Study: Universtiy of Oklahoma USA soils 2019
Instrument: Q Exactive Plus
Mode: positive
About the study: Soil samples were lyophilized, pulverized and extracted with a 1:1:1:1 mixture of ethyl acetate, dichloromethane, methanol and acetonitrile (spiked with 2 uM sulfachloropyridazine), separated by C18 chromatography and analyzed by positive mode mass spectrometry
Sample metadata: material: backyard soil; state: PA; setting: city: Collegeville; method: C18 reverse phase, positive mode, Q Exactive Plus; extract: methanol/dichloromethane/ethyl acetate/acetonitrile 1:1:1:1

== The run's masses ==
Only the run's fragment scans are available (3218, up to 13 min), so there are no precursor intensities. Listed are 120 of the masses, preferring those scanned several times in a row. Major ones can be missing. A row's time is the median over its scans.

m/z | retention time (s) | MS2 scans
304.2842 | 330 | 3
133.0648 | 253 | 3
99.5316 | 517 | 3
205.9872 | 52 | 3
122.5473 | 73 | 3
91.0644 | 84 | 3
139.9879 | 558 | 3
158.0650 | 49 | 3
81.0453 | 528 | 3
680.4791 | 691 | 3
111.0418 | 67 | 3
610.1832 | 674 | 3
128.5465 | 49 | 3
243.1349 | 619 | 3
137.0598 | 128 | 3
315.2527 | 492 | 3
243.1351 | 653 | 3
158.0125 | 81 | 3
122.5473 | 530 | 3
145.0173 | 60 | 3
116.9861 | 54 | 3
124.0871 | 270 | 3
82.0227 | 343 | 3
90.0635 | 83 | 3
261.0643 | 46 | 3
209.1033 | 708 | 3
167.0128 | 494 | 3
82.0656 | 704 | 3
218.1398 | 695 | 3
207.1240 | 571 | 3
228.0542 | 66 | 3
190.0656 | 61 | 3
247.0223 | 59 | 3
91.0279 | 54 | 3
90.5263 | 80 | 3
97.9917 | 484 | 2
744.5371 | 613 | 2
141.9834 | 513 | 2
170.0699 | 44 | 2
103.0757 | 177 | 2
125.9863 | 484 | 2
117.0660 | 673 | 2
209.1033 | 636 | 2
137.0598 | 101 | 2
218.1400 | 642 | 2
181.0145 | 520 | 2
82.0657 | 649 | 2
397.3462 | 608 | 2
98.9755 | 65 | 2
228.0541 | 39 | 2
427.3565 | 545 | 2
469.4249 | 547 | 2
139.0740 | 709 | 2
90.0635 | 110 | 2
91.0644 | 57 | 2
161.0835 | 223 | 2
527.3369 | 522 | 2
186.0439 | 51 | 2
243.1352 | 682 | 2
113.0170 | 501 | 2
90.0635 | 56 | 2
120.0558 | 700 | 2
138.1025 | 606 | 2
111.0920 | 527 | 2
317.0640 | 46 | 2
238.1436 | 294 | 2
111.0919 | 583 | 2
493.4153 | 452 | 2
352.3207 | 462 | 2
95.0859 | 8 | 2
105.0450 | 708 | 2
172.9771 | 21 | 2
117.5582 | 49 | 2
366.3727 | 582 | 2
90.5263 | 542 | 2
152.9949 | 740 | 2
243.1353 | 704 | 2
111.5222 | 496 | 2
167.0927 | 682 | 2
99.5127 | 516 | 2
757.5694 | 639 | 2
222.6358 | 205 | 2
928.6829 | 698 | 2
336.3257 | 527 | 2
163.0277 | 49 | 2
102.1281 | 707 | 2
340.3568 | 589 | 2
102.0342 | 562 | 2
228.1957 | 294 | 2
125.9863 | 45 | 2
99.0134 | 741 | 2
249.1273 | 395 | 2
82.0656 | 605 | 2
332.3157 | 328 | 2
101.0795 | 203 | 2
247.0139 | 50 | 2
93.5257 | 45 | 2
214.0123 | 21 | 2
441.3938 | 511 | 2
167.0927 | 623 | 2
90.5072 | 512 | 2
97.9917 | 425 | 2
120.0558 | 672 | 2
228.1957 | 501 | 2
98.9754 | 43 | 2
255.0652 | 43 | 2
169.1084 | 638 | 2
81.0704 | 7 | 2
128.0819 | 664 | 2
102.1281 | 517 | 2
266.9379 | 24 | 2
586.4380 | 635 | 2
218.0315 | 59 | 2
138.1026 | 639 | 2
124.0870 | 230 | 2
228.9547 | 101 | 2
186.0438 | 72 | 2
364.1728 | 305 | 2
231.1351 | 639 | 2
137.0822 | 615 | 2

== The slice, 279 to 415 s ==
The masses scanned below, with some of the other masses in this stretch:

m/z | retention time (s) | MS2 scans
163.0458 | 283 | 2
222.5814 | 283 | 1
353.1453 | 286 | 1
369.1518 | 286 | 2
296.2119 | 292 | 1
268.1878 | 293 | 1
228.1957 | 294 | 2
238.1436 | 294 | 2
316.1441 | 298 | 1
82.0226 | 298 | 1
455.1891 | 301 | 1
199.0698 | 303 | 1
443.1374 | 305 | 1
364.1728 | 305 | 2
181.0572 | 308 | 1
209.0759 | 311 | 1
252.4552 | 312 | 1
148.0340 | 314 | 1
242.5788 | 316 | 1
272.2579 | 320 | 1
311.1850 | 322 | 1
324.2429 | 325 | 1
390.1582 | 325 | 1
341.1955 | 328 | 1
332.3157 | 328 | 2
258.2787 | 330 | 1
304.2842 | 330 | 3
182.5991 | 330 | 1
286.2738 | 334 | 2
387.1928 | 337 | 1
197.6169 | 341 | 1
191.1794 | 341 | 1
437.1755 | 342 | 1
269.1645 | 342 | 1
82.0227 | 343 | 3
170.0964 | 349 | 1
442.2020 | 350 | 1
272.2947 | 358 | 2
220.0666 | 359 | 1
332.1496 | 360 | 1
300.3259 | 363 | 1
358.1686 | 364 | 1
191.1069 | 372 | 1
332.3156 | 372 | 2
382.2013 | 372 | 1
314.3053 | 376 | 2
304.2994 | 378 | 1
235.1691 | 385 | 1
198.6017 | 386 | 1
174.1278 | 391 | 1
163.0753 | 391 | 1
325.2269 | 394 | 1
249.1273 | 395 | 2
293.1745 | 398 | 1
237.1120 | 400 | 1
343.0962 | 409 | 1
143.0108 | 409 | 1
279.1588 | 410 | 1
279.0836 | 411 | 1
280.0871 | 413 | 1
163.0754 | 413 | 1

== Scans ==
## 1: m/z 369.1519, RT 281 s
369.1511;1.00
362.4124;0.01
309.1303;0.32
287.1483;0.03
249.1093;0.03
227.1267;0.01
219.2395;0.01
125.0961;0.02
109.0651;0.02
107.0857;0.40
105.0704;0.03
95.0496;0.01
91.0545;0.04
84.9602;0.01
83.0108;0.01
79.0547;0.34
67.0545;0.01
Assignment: Likely formula C16H26O8 ([M+Na]+, ion C16H26NaO8+). Confidence 0.97. Likely class: Carboxylic acids and derivatives.
Chance of each structure for C16H26O8 [M+Na]+:
3,6,8-triacetyloxyoctyl acetate, CC(=O)OCCC(CCC(CCOC(C)=O)OC(C)=O)OC(C)=O (36%)
[6-acetyloxy-2,5-bis(acetyloxymethyl)hexyl] acetate, CC(=O)OCC(CCC(COC(C)=O)COC(C)=O)COC(C)=O (7%)
(3,5,6-triacetyloxy-2-methylheptyl) acetate, CC(=O)OCC(C)C(CC(OC(C)=O)C(C)OC(C)=O)OC(C)=O (6%)
none of these (51%)
Peak formulas, by exact mass:
79.0547: C6H7+
91.0545: C7H7+
105.0704: C8H9+
107.0857: C8H11+
109.0651: C7H9O+
125.0961: C8H13O+
249.1093: C12H18NaO4+
309.1303: C14H22NaO6+ loss of C2H4O2
369.1511: precursor

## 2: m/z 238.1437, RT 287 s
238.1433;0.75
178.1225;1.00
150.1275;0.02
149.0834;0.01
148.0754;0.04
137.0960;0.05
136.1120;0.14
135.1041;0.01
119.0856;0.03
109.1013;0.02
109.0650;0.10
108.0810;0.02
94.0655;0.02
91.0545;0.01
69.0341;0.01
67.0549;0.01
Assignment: Likely formula C13H19NO3 ([M+H]+, ion C13H20NO3+). Confidence 0.88.
Peak formulas, by exact mass:
109.0650: C7H9O+
136.1120: C9H14N+
137.0960: C9H13O+
148.0754: C9H10NO+ loss of C4H10O2
178.1225: C11H16NO+ loss of C2H4O2
238.1433: precursor

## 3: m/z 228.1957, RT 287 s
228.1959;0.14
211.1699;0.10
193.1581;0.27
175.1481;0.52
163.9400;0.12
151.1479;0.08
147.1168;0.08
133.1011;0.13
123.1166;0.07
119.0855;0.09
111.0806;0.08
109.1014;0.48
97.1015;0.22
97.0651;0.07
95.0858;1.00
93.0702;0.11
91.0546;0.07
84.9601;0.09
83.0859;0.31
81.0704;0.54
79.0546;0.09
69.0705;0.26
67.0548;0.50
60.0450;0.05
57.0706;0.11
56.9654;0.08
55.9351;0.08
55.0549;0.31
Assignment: The ion is C13H26NO2+. Confidence 1.00.
Peak formulas, by exact mass:
55.0549: C4H7+
57.0706: C4H9+
60.0450: C2H6NO+
67.0548: C5H7+
69.0705: C5H9+
79.0546: C6H7+
81.0704: C6H9+
83.0859: C6H11+
91.0546: C7H7+
93.0702: C7H9+
95.0858: C7H11+
97.0651: C6H9O+
97.1015: C7H13+
109.1014: C8H13+
111.0806: C7H11O+
119.0855: C9H11+
123.1166: C9H15+
133.1011: C10H13+
147.1168: C11H15+
151.1479: C11H19+ loss of C2H7NO2
175.1481: C13H19+ loss of 2 H2O + NH3
193.1581: C13H21O+ loss of H2O + NH3
211.1699: C13H23O2+ loss of NH3
228.1959: precursor

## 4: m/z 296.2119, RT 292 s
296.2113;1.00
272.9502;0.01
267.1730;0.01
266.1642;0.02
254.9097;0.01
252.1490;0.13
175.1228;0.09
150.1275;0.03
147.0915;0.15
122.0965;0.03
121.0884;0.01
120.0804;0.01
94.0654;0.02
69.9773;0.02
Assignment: Likely formula C19H25N3 ([M+H]+, ion C19H26N3+). Confidence 1.00.
Chance of each structure for C19H25N3 [M+H]+:
CCNc1ccc(C(=N)c2ccc(N(CC)CC)cc2)cc1 (in silico) (17%)
CCN(CC)c1ccc(C(=N)c2ccc(N(C)C)cc2)cc1 (11%)
none of these (72%)
Peak formulas, by exact mass:
94.0654: C6H8N+
120.0804: C8H10N+
122.0965: C8H12N+
147.0915: C9H11N2+
150.1275: C10H16N+
175.1228: C11H15N2+
252.1490: C16H18N3+ loss of C3H8
266.1642: C17H20N3+ loss of C2H6
296.2113: precursor

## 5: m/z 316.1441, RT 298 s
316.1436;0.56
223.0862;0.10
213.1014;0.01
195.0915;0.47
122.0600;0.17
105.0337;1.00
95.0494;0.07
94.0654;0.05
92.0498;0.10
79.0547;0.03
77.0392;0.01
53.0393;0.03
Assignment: Likely formula C20H17N3O ([M+H]+, ion C20H18N3O+). Confidence 1.00.
Chance of each structure for C20H17N3O [M+H]+:
N-(N,N'-diphenylcarbamimidoyl)benzamide, O=C(NC(=Nc1ccccc1)Nc1ccccc1)c1ccccc1 (48%)
none of these (52%)
Peak formulas, by exact mass:
92.0498: C6H6N+
94.0654: C6H8N+
95.0494: C6H7O+
105.0337: C7H5O+
122.0600: C7H8NO+
195.0915: C13H11N2+
223.0862: C14H11N2O+ loss of C6H7N
316.1436: precursor

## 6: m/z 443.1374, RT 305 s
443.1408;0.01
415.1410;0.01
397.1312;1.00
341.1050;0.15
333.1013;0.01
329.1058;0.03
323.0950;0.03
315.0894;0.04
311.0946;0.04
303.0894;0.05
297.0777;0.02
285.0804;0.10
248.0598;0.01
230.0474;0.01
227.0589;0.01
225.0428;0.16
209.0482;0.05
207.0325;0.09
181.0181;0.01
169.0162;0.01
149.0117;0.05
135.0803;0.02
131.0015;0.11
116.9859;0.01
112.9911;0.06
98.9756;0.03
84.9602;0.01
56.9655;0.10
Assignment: Precursor loses CH2O2 to 397.1312. Candidate ion formulas, none certain: C22H24N2O6P+ 0.35; C23H24ClN2O5+ 0.08. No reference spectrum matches.

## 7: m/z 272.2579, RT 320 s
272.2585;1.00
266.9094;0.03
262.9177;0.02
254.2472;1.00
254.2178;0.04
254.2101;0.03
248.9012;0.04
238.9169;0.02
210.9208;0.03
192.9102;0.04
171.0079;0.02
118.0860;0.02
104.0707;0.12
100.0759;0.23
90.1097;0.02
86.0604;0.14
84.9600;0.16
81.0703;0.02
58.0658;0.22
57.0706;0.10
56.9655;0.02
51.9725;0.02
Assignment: The ion is C16H34NO2+. Confidence 1.00.
Peak formulas, by exact mass:
57.0706: C4H9+
58.0658: C3H8N+
86.0604: C4H8NO+
100.0759: C5H10NO+
104.0707: C4H10NO2+
254.2472: C16H32NO+ loss of H2O
272.2585: precursor

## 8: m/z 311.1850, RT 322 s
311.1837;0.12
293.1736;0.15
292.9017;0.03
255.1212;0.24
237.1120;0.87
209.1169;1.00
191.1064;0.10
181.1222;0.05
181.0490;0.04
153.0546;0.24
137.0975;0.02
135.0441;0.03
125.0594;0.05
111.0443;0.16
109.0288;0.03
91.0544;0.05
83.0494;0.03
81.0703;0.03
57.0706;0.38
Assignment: The ion is C17H27O5+. Confidence 0.99.
Peak formulas, by exact mass:
57.0706: C4H9+
91.0544: C7H7+
111.0443: C6H7O2+
125.0594: C7H9O2+
153.0546: C8H9O3+
181.1222: C11H17O2+
191.1064: C12H15O2+
209.1169: C12H17O3+
237.1120: C13H17O4+ loss of C4H10O
293.1736: C17H25O4+ loss of H2O
311.1837: precursor

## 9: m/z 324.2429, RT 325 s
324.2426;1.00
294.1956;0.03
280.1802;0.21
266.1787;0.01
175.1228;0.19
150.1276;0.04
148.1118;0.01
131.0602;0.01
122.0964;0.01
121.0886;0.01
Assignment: The ion is C21H30N3+. Confidence 0.91.
Peak formulas, by exact mass:
122.0964: C8H12N+
131.0602: C8H7N2+
148.1118: C10H14N+
150.1276: C10H16N+
175.1228: C11H15N2+
280.1802: C18H22N3+ loss of C3H8
294.1956: C19H24N3+ loss of C2H6
324.2426: precursor

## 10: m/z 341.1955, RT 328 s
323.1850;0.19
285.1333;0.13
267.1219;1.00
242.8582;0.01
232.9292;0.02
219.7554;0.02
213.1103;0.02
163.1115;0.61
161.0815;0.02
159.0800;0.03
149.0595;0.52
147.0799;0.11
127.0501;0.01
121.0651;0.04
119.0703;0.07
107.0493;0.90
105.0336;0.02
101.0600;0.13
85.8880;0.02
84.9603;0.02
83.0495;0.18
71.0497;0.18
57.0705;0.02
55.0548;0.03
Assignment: The ion is C18H29O6+. Confidence 1.00.
Peak formulas, by exact mass:
71.0497: C4H7O+
83.0495: C5H7O+
101.0600: C5H9O2+
107.0493: C7H7O+
119.0703: C5H11O3+
147.0799: C10H11O+
149.0595: C9H9O2+
163.1115: C11H15O+
267.1219: C14H19O5+ loss of C4H10O
285.1333: C14H21O6+ loss of C4H8
323.1850: C18H27O5+ loss of H2O

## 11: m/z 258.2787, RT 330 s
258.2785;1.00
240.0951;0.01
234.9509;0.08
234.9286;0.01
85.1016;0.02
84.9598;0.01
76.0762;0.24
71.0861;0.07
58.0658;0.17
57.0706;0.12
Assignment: The ion is C16H36NO+. Confidence 1.00.
Peak formulas, by exact mass:
57.0706: C4H9+
58.0658: C3H8N+
71.0861: C5H11+
76.0762: C3H10NO+
85.1016: C6H13+
258.2785: precursor

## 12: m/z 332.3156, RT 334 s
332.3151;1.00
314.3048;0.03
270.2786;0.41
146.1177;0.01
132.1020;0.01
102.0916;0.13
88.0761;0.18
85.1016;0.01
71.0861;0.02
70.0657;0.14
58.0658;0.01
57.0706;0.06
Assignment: Likely formula C19H41NO3 ([M+H]+, ion C19H42NO3+). Confidence 0.92. Likely class: Organonitrogen compounds.
Chance of each structure for C19H41NO3 [M+H]+:
CCCCCCCCCCCCCN(CCO)CCOCCO (in silico) (20%)
none of these (80%)
Peak formulas, by exact mass:
57.0706: C4H9+
70.0657: C4H8N+
71.0861: C5H11+
88.0761: C4H10NO+
102.0916: C5H12NO+
270.2786: C17H36NO+ loss of C2H6O2
314.3048: C19H40NO2+ loss of H2O
332.3151: precursor

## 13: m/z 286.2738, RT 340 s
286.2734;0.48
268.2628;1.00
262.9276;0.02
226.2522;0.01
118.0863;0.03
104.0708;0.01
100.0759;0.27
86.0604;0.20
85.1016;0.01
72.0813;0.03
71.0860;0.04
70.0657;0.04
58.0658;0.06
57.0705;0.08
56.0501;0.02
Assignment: Likely formula C17H35NO2 ([M+H]+, ion C17H36NO2+). Confidence 0.90.
Peak formulas, by exact mass:
57.0705: C4H9+
58.0658: C3H8N+
70.0657: C4H8N+
86.0604: C4H8NO+
100.0759: C5H10NO+
268.2628: C17H34NO+ loss of H2O
286.2734: precursor

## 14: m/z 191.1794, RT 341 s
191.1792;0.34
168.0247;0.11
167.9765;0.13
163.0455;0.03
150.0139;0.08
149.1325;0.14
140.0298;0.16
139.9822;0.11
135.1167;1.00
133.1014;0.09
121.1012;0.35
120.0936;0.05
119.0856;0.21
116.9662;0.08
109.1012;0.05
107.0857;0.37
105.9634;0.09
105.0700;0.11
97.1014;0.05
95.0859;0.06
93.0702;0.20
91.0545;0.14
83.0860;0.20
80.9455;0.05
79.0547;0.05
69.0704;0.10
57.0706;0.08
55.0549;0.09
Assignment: The ion is C14H23+. Confidence 1.00.
Peak formulas, by exact mass:
55.0549: C4H7+
57.0706: C4H9+
69.0704: C5H9+
79.0547: C6H7+
83.0860: C6H11+
91.0545: C7H7+
93.0702: C7H9+ loss of C7H14
95.0859: C7H11+ loss of C7H12
97.1014: C7H13+ loss of C7H10
105.0700: C8H9+ loss of C6H14
107.0857: C8H11+ loss of C6H12
109.1012: C8H13+ loss of C6H10
119.0856: C9H11+ loss of C5H12
121.1012: C9H13+ loss of C5H10
133.1014: C10H13+ loss of C4H10
135.1167: C10H15+ loss of C4H8
149.1325: C11H17+ loss of C3H6
191.1792: precursor

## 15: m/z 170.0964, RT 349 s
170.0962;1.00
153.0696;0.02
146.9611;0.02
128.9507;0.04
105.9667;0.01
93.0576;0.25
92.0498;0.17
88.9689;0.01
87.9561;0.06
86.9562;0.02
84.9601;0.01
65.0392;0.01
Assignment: The ion is C12H12N+. Confidence 1.00.
Peak formulas, by exact mass:
92.0498: C6H6N+ loss of C6H6
93.0576: C6H7N+•
153.0696: C12H9+ loss of NH3
170.0962: precursor

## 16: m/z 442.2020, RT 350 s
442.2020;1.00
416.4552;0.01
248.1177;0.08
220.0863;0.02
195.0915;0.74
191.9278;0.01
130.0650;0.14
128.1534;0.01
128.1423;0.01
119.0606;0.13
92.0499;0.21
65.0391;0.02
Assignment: Likely formula C29H23N5 ([M+H]+, ion C29H24N5+). This scan alone may not settle the call. Confidence 0.73.
Peak formulas, by exact mass:
92.0499: C6H6N+
119.0606: C7H7N2+
130.0650: C9H8N+
195.0915: C13H11N2+
248.1177: C16H14N3+
442.2020: precursor

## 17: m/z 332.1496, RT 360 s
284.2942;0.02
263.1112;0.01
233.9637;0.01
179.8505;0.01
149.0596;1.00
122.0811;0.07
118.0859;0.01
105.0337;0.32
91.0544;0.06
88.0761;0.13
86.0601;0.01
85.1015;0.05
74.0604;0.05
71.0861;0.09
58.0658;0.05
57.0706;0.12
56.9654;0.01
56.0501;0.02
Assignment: [M+NH4]+ of C18H18O5: Diethylene glycol dibenzoate, O=C(OCCOCCOC(=O)c1ccccc1)c1ccccc1. Confidence 0.91. Likely class: Benzene and substituted derivatives.
Chance of each structure for C18H18O5 [M+NH4]+:
Diethylene glycol dibenzoate, O=C(OCCOCCOC(=O)c1ccccc1)c1ccccc1 (91%)
none of these (9%)
Peak formulas, by exact mass:
57.0706: C4H9+
71.0861: C5H11+
85.1015: C6H13+
91.0544: C7H7+
105.0337: C7H5O+ benzoyl
149.0596: C9H9O2+ (piece *CCOC(=O)c1ccccc1)

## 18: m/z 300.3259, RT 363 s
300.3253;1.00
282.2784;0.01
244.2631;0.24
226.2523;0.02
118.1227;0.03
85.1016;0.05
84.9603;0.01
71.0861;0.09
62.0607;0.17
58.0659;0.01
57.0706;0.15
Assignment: The ion is C19H42NO+. Confidence 1.00.
Peak formulas, by exact mass:
57.0706: C4H9+
58.0659: C3H8N+
62.0607: C2H8NO+
71.0861: C5H11+
85.1016: C6H13+
118.1227: C6H16NO+
226.2523: C15H32N+ loss of C4H10O
244.2631: C15H34NO+ loss of C4H8
300.3253: precursor

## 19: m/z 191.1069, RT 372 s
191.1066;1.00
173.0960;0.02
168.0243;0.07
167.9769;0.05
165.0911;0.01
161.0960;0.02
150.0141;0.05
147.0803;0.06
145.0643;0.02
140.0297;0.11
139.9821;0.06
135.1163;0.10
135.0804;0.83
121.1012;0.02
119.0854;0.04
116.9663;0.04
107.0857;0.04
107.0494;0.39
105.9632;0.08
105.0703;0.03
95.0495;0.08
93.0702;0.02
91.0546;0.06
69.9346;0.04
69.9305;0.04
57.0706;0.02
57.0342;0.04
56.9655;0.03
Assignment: Likely formula C12H14O2 ([M+H]+, ion C12H15O2+). Confidence 0.78.
Peak formulas, by exact mass:
57.0342: C3H5O+
91.0546: C7H7+
95.0495: C6H7O+ loss of C6H8O
105.0703: C8H9+ loss of C4H6O2
107.0494: C7H7O+ loss of C5H8O
107.0857: C8H11+ loss of C4H4O2
119.0854: C9H11+ loss of C3H4O2
135.0804: C9H11O+ loss of C3H4O
135.1163: C10H15+ loss of C2O2
147.0803: C10H11O+ loss of C2H4O
191.1066: precursor

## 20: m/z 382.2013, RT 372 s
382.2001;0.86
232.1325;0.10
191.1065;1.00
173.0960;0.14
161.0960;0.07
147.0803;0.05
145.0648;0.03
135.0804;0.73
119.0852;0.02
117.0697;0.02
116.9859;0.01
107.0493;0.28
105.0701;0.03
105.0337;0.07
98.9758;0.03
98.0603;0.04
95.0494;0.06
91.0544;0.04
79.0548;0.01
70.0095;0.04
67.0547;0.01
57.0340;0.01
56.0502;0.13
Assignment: Likely formula C23H27NO4 ([M+H]+, ion C23H28NO4+). Confidence 0.78.
Chance of each structure for C23H27NO4 [M+H]+:
C=C1NCC(COc2ccc(C(C)(C)c3ccc(OCC4CO4)cc3)cc2)O1 (in silico) (6%)
CC(=O)N1CC(Oc2ccc(C(C)(C)c3ccc(OCC4CO4)cc3)cc2)C1 (in silico) (5%)
none of these (89%)
Peak formulas, by exact mass:
56.0502: C3H6N+
91.0544: C7H7+
95.0494: C6H7O+
105.0337: C7H5O+
107.0493: C7H7O+
135.0804: C9H11O+
147.0803: C10H11O+
161.0960: C11H13O+
173.0960: C12H13O+
191.1065: C12H15O2+
232.1325: C14H18NO2+
382.2001: precursor

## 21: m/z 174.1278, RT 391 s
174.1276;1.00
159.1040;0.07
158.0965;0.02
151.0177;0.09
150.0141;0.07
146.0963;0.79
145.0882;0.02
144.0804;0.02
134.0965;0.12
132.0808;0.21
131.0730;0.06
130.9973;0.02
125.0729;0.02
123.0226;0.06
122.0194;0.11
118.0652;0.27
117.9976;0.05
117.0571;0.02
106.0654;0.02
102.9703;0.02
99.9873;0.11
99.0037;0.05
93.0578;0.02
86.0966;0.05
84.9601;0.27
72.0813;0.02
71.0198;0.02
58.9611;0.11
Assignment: Ion formula probably C12H16N+. The call may need more than this one scan. Confidence 0.60.
Peak formulas, by exact mass:
86.0966: C5H12N+ loss of C7H4
118.0652: C8H8N+ loss of C4H8
132.0808: C9H10N+ loss of C3H6
134.0965: C9H12N+ loss of C3H4
146.0963: C10H12N+ loss of C2H4
174.1276: precursor

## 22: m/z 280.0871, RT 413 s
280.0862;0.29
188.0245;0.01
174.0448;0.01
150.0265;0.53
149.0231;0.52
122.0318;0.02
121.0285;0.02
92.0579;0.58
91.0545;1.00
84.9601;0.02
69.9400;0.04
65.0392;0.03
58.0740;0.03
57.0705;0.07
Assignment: Small ions: 57.0705 C4H9+. No formula scored well. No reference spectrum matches.

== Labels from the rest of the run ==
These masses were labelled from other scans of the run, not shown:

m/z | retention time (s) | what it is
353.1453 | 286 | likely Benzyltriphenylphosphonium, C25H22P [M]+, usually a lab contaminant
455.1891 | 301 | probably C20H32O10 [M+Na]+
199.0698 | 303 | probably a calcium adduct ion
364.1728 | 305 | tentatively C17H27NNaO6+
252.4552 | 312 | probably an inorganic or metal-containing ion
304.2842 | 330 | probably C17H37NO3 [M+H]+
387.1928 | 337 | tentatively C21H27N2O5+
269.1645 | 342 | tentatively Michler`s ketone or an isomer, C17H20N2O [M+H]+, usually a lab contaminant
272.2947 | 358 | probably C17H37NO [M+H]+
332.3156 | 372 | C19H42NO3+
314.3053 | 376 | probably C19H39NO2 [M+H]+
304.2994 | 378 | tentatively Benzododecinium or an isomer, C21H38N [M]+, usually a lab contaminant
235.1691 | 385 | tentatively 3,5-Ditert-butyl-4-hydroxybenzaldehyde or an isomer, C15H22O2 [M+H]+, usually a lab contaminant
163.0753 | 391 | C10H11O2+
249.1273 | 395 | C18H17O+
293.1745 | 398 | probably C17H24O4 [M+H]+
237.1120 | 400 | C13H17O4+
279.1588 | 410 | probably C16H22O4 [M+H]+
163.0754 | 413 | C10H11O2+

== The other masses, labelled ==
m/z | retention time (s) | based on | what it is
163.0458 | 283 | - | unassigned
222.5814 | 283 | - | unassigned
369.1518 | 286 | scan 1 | probably C16H26O8 [M+Na]+
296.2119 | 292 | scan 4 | probably C19H25N3 [M+H]+
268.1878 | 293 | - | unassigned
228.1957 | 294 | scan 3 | C13H26NO2+
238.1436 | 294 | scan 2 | probably C13H19NO3 [M+H]+
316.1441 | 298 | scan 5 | probably C20H17N3O [M+H]+
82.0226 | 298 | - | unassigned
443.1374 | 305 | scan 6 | unassigned
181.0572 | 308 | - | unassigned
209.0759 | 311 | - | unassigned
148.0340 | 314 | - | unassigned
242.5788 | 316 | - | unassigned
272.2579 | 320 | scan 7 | C16H34NO2+
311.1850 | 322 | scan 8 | C17H27O5+
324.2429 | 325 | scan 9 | C21H30N3+
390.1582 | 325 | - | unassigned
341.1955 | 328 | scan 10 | C18H29O6+
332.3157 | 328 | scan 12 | probably C19H41NO3 [M+H]+
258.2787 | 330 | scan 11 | C16H36NO+
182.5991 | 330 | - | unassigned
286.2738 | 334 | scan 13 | probably C17H35NO2 [M+H]+
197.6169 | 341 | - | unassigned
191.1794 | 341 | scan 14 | C14H23+
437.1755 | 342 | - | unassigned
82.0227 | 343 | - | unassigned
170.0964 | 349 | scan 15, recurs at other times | C12H12N+ (perhaps background, or a peak's tail)
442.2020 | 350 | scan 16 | probably C29H23N5 [M+H]+
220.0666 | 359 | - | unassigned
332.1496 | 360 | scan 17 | Diethylene glycol dibenzoate, C18H18O5 [M+NH4]+, usually a lab contaminant
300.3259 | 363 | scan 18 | C19H42NO+
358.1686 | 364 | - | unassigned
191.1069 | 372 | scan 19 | probably C12H14O2 [M+H]+
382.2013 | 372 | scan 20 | probably C23H27NO4 [M+H]+
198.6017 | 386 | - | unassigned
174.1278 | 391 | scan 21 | tentatively C12H16N+
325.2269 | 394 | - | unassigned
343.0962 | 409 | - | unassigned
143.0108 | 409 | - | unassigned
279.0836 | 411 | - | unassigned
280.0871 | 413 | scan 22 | unassigned